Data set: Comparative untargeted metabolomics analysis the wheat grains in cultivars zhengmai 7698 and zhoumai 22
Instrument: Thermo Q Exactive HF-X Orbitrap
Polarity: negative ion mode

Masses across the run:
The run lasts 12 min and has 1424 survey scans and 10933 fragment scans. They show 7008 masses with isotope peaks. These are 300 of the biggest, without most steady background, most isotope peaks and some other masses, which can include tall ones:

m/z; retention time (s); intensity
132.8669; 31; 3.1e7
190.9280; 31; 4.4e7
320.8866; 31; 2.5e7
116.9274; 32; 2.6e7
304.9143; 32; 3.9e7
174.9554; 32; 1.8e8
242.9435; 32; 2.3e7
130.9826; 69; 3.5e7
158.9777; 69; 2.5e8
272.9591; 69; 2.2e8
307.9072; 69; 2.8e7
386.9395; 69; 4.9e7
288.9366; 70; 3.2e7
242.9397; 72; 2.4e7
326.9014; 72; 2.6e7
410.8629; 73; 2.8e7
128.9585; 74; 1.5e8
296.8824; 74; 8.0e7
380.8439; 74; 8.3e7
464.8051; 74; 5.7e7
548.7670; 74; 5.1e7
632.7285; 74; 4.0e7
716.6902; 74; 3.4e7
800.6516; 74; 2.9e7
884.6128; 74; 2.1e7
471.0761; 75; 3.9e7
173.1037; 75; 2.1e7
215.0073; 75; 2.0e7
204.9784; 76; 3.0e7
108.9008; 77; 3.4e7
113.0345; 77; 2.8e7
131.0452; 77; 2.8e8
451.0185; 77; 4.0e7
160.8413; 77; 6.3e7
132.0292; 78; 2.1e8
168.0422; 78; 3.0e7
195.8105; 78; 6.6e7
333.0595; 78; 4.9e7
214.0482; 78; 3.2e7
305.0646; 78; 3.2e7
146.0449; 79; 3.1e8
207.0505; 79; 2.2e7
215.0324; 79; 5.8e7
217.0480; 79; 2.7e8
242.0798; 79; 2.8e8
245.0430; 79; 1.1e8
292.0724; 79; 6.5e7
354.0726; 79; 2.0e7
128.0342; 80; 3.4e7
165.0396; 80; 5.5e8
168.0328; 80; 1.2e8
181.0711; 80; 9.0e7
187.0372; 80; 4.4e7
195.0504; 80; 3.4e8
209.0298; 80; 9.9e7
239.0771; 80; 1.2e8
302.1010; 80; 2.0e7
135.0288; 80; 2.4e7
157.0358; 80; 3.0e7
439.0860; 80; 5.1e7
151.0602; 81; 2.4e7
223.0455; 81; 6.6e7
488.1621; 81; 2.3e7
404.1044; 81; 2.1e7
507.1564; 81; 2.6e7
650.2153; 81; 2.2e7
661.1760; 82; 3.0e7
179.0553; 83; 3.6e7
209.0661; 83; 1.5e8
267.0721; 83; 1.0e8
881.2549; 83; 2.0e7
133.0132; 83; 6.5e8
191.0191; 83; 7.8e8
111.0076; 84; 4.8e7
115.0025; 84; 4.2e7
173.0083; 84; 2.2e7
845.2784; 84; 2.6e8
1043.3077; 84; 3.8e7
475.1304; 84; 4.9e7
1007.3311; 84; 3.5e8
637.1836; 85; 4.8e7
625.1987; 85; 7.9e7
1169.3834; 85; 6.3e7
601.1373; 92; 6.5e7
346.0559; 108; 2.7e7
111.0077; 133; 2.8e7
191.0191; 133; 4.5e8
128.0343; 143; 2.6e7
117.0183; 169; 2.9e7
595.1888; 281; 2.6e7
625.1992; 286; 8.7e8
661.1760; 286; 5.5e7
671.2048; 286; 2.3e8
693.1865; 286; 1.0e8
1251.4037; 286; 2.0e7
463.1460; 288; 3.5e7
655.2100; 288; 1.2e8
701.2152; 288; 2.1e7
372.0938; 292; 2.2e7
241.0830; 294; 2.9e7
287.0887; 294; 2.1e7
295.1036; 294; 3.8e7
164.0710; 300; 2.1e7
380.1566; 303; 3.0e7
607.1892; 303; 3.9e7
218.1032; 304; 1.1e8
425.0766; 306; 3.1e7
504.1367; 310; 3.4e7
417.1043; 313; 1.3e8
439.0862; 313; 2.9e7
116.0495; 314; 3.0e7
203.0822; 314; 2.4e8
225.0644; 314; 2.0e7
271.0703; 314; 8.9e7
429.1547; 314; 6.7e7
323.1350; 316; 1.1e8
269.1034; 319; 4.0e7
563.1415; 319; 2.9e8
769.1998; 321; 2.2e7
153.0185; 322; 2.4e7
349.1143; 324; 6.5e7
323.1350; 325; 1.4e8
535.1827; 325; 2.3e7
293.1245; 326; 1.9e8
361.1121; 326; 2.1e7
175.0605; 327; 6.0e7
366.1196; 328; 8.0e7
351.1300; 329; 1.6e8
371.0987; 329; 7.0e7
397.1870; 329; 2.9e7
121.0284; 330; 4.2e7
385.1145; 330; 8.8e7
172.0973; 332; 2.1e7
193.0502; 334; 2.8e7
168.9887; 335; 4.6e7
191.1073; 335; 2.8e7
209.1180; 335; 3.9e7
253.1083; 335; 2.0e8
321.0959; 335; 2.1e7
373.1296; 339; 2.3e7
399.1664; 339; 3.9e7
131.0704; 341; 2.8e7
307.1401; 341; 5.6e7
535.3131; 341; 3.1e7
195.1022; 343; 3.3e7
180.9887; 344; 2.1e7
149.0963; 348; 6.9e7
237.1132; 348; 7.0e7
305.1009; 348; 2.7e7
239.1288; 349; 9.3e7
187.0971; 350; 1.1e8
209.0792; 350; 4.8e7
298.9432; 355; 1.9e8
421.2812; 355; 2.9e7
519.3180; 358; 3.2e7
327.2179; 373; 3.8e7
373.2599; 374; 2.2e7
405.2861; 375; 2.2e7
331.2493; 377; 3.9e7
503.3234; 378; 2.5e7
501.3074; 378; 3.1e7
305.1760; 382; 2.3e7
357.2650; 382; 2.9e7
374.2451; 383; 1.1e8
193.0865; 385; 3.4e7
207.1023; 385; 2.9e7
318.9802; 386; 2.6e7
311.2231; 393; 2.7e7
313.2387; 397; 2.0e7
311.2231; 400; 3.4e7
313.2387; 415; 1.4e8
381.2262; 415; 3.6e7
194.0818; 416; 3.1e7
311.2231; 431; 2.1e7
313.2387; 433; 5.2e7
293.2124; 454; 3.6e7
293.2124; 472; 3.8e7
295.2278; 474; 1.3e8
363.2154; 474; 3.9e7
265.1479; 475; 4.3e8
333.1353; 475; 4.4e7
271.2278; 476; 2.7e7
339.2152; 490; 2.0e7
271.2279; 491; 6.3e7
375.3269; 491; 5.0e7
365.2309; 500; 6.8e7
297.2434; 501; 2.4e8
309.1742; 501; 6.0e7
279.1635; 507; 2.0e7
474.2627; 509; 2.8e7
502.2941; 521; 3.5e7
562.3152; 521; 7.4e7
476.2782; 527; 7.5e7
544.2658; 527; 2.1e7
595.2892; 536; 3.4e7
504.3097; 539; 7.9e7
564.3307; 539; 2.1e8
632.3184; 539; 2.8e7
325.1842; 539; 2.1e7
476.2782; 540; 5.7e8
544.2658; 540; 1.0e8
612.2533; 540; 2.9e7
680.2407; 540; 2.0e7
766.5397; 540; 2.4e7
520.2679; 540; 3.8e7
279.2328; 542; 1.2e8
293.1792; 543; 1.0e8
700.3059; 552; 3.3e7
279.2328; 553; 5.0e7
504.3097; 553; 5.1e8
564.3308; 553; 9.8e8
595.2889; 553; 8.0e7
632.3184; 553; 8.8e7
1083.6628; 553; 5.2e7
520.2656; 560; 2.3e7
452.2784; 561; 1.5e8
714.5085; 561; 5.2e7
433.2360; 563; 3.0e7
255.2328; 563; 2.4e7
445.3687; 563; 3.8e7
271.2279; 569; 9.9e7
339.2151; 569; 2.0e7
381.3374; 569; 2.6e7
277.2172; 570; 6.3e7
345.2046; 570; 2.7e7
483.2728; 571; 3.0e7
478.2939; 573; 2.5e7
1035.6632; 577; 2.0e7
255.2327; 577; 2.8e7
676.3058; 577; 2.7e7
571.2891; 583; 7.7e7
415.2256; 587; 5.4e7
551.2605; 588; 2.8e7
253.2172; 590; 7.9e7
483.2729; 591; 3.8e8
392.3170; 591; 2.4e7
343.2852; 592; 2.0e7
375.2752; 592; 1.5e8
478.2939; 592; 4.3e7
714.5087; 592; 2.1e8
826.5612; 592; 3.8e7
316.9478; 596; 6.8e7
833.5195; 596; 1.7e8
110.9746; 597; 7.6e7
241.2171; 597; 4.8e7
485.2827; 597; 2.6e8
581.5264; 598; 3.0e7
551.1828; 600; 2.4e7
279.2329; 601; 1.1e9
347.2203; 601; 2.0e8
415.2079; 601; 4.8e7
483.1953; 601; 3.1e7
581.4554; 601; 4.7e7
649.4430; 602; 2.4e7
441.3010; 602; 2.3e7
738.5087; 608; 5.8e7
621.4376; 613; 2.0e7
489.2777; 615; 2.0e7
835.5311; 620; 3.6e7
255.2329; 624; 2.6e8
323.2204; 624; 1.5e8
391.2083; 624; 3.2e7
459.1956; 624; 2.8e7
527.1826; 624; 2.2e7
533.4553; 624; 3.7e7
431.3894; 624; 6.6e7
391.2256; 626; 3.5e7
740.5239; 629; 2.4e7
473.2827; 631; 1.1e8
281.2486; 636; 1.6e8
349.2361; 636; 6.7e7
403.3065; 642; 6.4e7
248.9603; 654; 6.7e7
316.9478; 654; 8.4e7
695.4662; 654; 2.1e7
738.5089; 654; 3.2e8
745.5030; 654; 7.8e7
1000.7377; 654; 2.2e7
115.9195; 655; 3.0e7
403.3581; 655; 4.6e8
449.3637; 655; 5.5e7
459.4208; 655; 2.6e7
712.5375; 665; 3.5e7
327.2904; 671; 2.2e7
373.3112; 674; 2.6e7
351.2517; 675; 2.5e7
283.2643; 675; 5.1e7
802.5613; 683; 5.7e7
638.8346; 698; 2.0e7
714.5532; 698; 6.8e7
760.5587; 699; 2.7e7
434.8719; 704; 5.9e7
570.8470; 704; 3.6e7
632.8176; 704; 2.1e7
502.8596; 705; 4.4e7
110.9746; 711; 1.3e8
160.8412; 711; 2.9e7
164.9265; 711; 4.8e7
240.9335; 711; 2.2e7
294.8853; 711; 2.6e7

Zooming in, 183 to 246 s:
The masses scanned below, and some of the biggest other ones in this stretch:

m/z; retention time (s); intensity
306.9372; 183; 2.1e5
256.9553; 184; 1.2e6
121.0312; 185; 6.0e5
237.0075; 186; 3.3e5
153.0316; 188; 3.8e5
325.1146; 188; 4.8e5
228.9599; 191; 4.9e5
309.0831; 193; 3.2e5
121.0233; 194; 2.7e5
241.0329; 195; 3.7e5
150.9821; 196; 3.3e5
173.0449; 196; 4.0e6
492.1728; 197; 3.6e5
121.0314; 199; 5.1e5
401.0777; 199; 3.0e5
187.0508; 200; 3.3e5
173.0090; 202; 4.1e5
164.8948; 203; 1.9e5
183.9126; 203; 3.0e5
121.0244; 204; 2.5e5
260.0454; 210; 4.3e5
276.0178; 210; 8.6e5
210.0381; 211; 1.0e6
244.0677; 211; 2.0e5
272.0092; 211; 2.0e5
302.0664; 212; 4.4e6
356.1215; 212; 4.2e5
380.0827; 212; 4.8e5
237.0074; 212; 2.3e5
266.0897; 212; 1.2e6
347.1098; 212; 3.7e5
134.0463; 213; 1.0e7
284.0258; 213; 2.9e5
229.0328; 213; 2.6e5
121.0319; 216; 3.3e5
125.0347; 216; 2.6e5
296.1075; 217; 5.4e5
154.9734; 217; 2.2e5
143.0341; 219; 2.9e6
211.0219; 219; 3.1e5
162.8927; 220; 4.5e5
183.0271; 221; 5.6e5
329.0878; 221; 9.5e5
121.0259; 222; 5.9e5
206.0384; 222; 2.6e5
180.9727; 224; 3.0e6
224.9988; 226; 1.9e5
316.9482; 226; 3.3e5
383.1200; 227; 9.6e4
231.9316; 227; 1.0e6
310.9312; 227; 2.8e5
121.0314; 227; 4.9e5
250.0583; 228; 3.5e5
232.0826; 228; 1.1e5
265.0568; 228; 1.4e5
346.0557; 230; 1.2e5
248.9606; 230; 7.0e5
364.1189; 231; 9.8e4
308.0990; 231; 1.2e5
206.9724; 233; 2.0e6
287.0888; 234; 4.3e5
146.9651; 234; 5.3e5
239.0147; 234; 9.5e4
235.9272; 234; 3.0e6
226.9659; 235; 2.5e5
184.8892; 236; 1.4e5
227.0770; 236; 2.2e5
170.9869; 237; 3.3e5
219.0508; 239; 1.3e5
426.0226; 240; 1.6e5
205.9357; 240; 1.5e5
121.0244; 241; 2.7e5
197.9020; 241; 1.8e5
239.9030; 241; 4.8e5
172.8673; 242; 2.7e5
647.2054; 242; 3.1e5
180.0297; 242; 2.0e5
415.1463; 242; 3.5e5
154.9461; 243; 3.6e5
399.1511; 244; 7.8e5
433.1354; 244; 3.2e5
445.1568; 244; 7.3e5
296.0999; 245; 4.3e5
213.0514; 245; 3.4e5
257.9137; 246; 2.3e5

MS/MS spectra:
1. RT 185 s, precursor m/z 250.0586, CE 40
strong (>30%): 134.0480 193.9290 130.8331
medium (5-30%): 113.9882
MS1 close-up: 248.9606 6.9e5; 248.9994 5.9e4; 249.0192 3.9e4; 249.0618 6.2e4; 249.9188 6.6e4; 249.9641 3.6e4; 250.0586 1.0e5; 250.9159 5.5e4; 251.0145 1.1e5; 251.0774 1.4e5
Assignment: Tentative composition C9H8N5O4-. A better scan would help confirm this. Some main peaks are unassigned, so the spectrum may be mixed. The spectrum may be mixed.

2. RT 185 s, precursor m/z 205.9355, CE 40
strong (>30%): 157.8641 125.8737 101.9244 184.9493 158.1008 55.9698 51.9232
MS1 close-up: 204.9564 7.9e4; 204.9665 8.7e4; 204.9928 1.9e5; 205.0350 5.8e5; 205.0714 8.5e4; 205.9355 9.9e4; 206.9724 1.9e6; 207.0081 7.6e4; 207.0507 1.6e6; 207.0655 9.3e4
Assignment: Reads as inorganic or metal-containing ion. The spectrum may be mixed.

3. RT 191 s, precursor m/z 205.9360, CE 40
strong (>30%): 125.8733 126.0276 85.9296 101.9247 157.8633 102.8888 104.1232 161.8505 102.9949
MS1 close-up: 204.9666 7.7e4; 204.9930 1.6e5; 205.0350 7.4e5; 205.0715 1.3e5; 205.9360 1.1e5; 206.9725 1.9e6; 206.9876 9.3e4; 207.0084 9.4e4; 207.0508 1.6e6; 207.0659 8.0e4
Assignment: Reads as inorganic or metal-containing ion.

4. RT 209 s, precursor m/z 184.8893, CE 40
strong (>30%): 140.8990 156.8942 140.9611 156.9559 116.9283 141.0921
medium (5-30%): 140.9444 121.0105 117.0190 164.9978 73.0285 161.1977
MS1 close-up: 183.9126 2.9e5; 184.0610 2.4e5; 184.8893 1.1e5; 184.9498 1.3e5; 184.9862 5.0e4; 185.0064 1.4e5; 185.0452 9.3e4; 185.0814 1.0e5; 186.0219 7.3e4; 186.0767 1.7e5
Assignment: Reads as inorganic or metal-containing ion. The spectrum may be mixed.

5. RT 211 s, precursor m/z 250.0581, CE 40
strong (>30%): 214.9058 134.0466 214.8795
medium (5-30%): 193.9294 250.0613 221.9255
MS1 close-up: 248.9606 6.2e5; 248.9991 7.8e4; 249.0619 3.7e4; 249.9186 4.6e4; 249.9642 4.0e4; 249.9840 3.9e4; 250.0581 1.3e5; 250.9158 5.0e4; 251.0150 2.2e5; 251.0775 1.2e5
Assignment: Tentative composition C9H8N5O4-. A better scan would help confirm this. Some main peaks are unassigned, so the spectrum may be mixed. The spectrum may be mixed.

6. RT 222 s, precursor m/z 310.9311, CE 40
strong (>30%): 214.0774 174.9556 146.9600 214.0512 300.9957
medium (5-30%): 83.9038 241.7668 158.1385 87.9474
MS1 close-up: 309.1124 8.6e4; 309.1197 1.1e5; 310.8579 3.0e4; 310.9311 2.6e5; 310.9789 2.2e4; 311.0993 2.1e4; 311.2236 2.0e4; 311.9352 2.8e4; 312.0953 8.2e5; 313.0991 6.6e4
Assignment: Reads as inorganic or metal-containing ion. A better scan would help confirm this.

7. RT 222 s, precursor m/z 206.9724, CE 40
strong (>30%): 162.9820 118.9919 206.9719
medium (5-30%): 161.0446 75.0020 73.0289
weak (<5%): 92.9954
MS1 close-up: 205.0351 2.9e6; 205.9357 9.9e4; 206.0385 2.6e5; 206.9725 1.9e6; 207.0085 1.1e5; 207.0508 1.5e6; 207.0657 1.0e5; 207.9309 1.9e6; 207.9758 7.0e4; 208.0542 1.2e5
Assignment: Precursor loses CO2 to 162.9820. Formula: undetermined. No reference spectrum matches. The spectrum may be mixed.

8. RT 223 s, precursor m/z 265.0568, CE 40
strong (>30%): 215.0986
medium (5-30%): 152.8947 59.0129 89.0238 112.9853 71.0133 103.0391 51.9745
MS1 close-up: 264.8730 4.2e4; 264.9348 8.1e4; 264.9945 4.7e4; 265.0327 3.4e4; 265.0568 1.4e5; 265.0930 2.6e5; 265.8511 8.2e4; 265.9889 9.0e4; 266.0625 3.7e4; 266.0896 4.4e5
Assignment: Formula: undetermined. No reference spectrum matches. The spectrum may be mixed.

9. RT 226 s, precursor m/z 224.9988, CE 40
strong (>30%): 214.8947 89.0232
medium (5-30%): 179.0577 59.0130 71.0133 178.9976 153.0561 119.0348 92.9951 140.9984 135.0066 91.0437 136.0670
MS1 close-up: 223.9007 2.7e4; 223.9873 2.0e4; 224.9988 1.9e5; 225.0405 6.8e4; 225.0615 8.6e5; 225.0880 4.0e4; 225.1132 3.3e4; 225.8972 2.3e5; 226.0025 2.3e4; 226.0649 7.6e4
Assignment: Formula: undetermined. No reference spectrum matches. The spectrum may be mixed.

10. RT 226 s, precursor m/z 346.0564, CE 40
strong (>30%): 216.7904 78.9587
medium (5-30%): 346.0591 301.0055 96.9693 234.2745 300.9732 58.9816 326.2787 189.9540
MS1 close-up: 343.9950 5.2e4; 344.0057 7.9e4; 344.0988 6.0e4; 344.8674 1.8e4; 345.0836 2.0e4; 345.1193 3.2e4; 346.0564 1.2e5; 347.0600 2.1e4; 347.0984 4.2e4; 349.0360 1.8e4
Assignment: Tentative composition C10H13N5O7P-. A better scan would help confirm this. Some main peaks are unassigned, so the spectrum may be mixed.

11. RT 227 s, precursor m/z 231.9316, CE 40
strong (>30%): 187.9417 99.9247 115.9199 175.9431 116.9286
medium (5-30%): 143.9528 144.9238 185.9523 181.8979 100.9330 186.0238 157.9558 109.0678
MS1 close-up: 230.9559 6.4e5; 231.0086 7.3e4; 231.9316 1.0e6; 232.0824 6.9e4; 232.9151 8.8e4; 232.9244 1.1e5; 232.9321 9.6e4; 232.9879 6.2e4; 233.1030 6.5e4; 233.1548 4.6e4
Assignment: Reads as inorganic or metal-containing ion.

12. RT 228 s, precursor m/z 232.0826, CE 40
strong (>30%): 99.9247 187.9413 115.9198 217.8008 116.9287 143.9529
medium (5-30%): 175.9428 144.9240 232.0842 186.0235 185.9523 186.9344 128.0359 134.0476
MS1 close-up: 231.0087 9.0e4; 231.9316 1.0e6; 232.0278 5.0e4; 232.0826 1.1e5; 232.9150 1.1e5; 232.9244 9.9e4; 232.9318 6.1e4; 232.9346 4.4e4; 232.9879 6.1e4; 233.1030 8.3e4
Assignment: Reads as inorganic or metal-containing ion. The spectrum may be mixed.

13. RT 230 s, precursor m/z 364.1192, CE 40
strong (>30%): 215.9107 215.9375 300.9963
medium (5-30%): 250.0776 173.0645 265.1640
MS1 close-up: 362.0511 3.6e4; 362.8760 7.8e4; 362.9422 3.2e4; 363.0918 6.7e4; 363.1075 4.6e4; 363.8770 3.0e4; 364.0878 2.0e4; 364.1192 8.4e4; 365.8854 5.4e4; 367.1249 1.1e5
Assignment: Tentative composition C21H18NO5-. Some main peaks are unassigned, so the spectrum may be mixed.

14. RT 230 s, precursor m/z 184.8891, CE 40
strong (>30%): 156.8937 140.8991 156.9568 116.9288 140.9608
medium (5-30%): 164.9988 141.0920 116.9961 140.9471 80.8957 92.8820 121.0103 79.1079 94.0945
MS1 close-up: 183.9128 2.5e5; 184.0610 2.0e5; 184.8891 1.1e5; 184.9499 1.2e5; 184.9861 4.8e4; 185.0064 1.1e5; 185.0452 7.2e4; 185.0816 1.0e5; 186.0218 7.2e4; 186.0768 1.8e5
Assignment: Reads as inorganic or metal-containing ion. The spectrum may be mixed.

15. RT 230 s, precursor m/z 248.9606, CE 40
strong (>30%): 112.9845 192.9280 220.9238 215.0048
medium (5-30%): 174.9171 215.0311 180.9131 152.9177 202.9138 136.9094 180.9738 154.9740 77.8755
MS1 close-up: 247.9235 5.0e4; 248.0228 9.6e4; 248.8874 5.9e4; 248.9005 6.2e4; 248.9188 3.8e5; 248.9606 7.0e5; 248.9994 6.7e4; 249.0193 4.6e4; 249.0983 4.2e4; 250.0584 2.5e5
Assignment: Reads as inorganic or metal-containing ion. The spectrum may be mixed.

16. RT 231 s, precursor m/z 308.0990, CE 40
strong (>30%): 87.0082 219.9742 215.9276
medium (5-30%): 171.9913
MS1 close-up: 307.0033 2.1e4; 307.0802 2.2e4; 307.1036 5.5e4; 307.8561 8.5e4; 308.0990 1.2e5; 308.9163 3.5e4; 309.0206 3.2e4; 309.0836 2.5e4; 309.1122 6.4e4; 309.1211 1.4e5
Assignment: Tentative composition C11H18NO9-. Some main peaks are unassigned, so the spectrum may be mixed.

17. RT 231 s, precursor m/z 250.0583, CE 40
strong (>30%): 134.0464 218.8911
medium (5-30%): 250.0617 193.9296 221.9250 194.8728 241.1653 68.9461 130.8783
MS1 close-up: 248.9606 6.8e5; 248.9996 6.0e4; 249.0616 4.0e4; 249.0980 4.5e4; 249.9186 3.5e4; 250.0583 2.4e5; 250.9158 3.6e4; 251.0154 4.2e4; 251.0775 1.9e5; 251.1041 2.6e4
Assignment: Tentative composition C9H8N5O4-. A better scan would help confirm this.
Structure candidates for C9H9N5O4 [M-H]-, most likely first:
- 2-(9H-purin-6-ylamino)butanedioic acid, O=C(O)CC(Nc1ncnc2[nH]cnc12)C(=O)O, p=22%
- 2-(6-aminopurin-9-yl)butanedioic acid, Nc1ncnc2c1ncn2C(CC(=O)O)C(=O)O, p=7%
- not listed, p=71%
Peaks:
- 134.0464 C5H4N5- loss of C4H4O4

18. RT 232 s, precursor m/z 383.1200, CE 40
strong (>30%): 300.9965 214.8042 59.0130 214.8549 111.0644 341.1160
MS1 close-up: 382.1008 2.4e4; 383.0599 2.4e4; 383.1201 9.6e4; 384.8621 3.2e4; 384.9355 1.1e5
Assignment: Tentative composition C14H23O12-. Another ion of the same compound would help confirm this. Some main peaks are unassigned, so the spectrum may be mixed.

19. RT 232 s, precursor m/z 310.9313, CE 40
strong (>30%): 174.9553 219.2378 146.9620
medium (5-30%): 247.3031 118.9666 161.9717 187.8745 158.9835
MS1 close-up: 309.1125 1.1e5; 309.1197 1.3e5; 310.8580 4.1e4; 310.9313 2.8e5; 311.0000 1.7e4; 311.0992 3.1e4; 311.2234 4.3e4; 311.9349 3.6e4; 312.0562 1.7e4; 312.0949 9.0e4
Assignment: Reads as inorganic or metal-containing ion.

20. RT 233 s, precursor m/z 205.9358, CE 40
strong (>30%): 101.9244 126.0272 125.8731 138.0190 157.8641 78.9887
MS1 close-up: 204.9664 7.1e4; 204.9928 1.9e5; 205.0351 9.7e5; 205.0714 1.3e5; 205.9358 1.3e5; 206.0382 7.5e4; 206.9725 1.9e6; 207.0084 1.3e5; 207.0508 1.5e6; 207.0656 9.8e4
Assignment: Reads as inorganic or metal-containing ion. The spectrum may be mixed.

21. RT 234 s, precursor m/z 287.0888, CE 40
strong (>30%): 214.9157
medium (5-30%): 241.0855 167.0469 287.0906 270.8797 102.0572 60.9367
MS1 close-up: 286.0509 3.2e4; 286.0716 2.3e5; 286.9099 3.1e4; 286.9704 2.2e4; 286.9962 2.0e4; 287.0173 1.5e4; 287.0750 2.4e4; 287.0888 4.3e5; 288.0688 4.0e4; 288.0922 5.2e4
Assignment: Tentative composition C11H15N2O7-. A better scan would help confirm this. Some main peaks are unassigned, so the spectrum may be mixed.

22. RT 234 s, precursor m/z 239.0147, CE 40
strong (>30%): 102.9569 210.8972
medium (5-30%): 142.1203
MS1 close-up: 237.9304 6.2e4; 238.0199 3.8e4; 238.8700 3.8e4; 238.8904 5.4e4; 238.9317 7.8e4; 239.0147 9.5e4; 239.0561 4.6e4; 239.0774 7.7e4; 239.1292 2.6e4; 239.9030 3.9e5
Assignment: Reads as inorganic or metal-containing ion. A better scan would help confirm this. The spectrum may be mixed.

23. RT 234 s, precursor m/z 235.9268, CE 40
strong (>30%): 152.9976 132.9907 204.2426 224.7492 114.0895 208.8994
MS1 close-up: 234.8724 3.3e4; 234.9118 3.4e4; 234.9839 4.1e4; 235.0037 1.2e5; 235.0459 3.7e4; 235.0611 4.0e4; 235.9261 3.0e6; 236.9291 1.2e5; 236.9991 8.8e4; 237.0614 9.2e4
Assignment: Reads as inorganic or metal-containing ion. A better scan would help confirm this.

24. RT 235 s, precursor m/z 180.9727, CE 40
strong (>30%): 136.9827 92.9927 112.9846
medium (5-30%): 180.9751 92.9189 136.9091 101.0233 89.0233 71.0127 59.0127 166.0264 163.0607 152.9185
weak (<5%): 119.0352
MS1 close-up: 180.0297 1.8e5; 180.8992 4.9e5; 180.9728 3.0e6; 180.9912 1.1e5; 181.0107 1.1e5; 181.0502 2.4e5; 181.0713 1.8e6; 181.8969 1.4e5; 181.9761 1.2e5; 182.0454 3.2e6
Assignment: Reads as inorganic or metal-containing ion.

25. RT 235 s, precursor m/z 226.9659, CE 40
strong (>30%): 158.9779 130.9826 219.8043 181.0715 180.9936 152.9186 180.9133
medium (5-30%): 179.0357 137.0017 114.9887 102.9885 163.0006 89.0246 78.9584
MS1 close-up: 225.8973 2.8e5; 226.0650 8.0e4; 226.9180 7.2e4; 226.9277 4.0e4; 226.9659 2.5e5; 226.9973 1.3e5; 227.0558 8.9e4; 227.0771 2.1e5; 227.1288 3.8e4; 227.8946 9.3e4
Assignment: Reads as inorganic or metal-containing ion. A better scan would help confirm this. The spectrum may be mixed.

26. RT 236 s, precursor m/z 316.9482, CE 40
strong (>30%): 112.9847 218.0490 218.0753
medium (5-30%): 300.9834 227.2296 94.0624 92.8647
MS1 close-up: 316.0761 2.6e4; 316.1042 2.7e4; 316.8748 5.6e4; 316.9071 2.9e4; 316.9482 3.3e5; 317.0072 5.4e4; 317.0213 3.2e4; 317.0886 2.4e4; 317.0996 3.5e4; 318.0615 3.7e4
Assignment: Reads as inorganic or metal-containing ion. A better scan would help confirm this.

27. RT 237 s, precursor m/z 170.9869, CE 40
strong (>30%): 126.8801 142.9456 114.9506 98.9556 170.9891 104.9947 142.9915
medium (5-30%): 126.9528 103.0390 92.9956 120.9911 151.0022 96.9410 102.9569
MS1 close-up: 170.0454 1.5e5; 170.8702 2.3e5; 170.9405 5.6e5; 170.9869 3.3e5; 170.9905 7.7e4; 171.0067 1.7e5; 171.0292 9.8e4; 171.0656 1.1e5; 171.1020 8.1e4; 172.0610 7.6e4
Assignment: Precursor loses CO to 142.9915. Formula: undetermined. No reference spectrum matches. The spectrum may be mixed.

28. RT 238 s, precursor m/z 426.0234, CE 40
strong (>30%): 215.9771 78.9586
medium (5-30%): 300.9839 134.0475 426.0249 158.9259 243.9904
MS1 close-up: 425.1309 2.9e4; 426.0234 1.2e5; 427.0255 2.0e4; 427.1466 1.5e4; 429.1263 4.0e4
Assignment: Tentative composition C10H14N5O10P2-.

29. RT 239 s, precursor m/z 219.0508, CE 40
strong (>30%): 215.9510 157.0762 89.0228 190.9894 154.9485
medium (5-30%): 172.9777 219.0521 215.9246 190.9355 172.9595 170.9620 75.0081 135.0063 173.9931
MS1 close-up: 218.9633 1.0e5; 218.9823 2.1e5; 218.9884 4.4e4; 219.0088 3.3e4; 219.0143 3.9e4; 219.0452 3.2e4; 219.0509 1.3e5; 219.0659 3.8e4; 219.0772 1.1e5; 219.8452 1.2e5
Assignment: Tentative composition C8H11O7-. Another ion of the same compound would help confirm this. Some main peaks are unassigned, so the spectrum may be mixed. The spectrum may be mixed.

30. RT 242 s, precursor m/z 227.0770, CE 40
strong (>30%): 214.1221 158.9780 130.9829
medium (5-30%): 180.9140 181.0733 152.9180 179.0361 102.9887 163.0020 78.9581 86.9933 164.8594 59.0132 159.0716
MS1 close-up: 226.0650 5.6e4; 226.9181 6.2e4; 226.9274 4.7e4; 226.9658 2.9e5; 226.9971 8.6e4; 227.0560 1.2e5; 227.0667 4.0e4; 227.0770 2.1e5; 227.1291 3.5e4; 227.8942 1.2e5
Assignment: Tentative composition C7H15O8-. Some main peaks are unassigned, so the spectrum may be mixed. The spectrum may be mixed.

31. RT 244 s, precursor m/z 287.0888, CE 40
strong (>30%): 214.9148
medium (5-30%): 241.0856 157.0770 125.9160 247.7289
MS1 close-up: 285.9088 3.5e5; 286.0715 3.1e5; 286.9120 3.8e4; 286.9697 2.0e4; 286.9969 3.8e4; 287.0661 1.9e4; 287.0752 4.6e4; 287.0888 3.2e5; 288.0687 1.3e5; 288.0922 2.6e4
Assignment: Tentative composition C11H15N2O7-. A better scan would help confirm this. Some main peaks are unassigned, so the spectrum may be mixed.

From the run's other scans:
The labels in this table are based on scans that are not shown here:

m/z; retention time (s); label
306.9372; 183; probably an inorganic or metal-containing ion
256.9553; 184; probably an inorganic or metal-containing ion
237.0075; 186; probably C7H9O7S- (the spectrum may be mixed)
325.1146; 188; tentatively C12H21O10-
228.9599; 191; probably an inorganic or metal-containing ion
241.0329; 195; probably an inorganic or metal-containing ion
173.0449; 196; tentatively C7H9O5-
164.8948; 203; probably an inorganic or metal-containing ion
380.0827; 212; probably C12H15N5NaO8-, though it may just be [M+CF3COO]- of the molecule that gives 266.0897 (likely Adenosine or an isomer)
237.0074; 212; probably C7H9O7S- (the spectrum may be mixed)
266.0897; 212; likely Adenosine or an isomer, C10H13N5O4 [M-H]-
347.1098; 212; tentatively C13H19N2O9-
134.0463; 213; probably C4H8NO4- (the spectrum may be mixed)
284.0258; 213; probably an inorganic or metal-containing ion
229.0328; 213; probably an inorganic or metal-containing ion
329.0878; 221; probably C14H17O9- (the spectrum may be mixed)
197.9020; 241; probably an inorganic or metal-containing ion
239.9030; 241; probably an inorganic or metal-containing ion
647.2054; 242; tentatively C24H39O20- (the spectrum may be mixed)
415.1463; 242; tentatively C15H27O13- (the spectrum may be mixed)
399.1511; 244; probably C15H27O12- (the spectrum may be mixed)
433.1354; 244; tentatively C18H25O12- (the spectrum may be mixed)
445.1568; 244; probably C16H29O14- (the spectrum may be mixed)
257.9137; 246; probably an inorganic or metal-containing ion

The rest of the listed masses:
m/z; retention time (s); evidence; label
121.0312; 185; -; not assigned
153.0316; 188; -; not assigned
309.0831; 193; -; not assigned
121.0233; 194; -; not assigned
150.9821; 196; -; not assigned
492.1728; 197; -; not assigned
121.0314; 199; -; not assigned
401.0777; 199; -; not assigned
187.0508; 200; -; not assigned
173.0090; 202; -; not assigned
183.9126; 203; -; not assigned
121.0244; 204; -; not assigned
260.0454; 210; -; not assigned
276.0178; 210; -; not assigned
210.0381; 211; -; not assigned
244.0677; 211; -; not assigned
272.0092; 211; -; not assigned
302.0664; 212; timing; probably [M+Cl]- of the molecule that gives 266.0897 (likely Adenosine or an isomer)
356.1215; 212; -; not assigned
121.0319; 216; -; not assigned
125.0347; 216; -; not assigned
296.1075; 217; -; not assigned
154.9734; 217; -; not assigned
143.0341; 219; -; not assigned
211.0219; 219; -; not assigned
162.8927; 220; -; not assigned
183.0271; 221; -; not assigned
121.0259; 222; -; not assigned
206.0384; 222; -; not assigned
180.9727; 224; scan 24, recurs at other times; probably an inorganic or metal-containing ion (perhaps background, or a peak's tail)
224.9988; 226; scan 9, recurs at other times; not assigned (perhaps background, or a peak's tail)
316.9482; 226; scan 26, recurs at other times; probably an inorganic or metal-containing ion (perhaps background, or a peak's tail)
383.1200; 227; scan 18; tentatively C14H23O12- (the spectrum may be mixed)
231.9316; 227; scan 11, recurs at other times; probably an inorganic or metal-containing ion (perhaps background, or a peak's tail)
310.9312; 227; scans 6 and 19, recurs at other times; probably an inorganic or metal-containing ion (perhaps background, or a peak's tail)
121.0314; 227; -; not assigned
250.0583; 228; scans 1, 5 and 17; tentatively C9H8N5O4- (the spectrum may be mixed)
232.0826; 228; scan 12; probably an inorganic or metal-containing ion
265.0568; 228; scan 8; not assigned
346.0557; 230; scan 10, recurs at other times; tentatively C10H13N5O7P- (the spectrum may be mixed) (perhaps background, or a peak's tail)
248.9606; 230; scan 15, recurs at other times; probably an inorganic or metal-containing ion (perhaps background, or a peak's tail)
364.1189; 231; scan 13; tentatively C21H18NO5- (the spectrum may be mixed)
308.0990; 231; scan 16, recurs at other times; tentatively C11H18NO9- (the spectrum may be mixed) (perhaps background, or a peak's tail)
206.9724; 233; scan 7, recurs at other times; not assigned (perhaps background, or a peak's tail)
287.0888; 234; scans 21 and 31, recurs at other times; tentatively C11H15N2O7- (the spectrum may be mixed) (perhaps background, or a peak's tail)
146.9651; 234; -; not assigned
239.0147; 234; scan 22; probably an inorganic or metal-containing ion
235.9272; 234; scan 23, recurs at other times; probably an inorganic or metal-containing ion (perhaps background, or a peak's tail)
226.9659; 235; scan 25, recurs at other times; probably an inorganic or metal-containing ion (perhaps background, or a peak's tail)
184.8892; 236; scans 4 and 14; probably an inorganic or metal-containing ion
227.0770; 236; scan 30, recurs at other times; tentatively C7H15O8- (the spectrum may be mixed) (perhaps background, or a peak's tail)
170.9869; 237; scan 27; not assigned
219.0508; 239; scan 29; tentatively C8H11O7- (the spectrum may be mixed)
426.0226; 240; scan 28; tentatively C10H14N5O10P2-
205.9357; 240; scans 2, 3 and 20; probably an inorganic or metal-containing ion
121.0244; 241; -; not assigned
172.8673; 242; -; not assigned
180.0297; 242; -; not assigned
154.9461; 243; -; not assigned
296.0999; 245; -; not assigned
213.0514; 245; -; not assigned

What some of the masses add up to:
- At 212 s, 2 masses probably come from one molecule, likely Adenosine or an isomer (C10H13N5O4): 266.0897 [M-H]- and 302.0664 [M+Cl]-.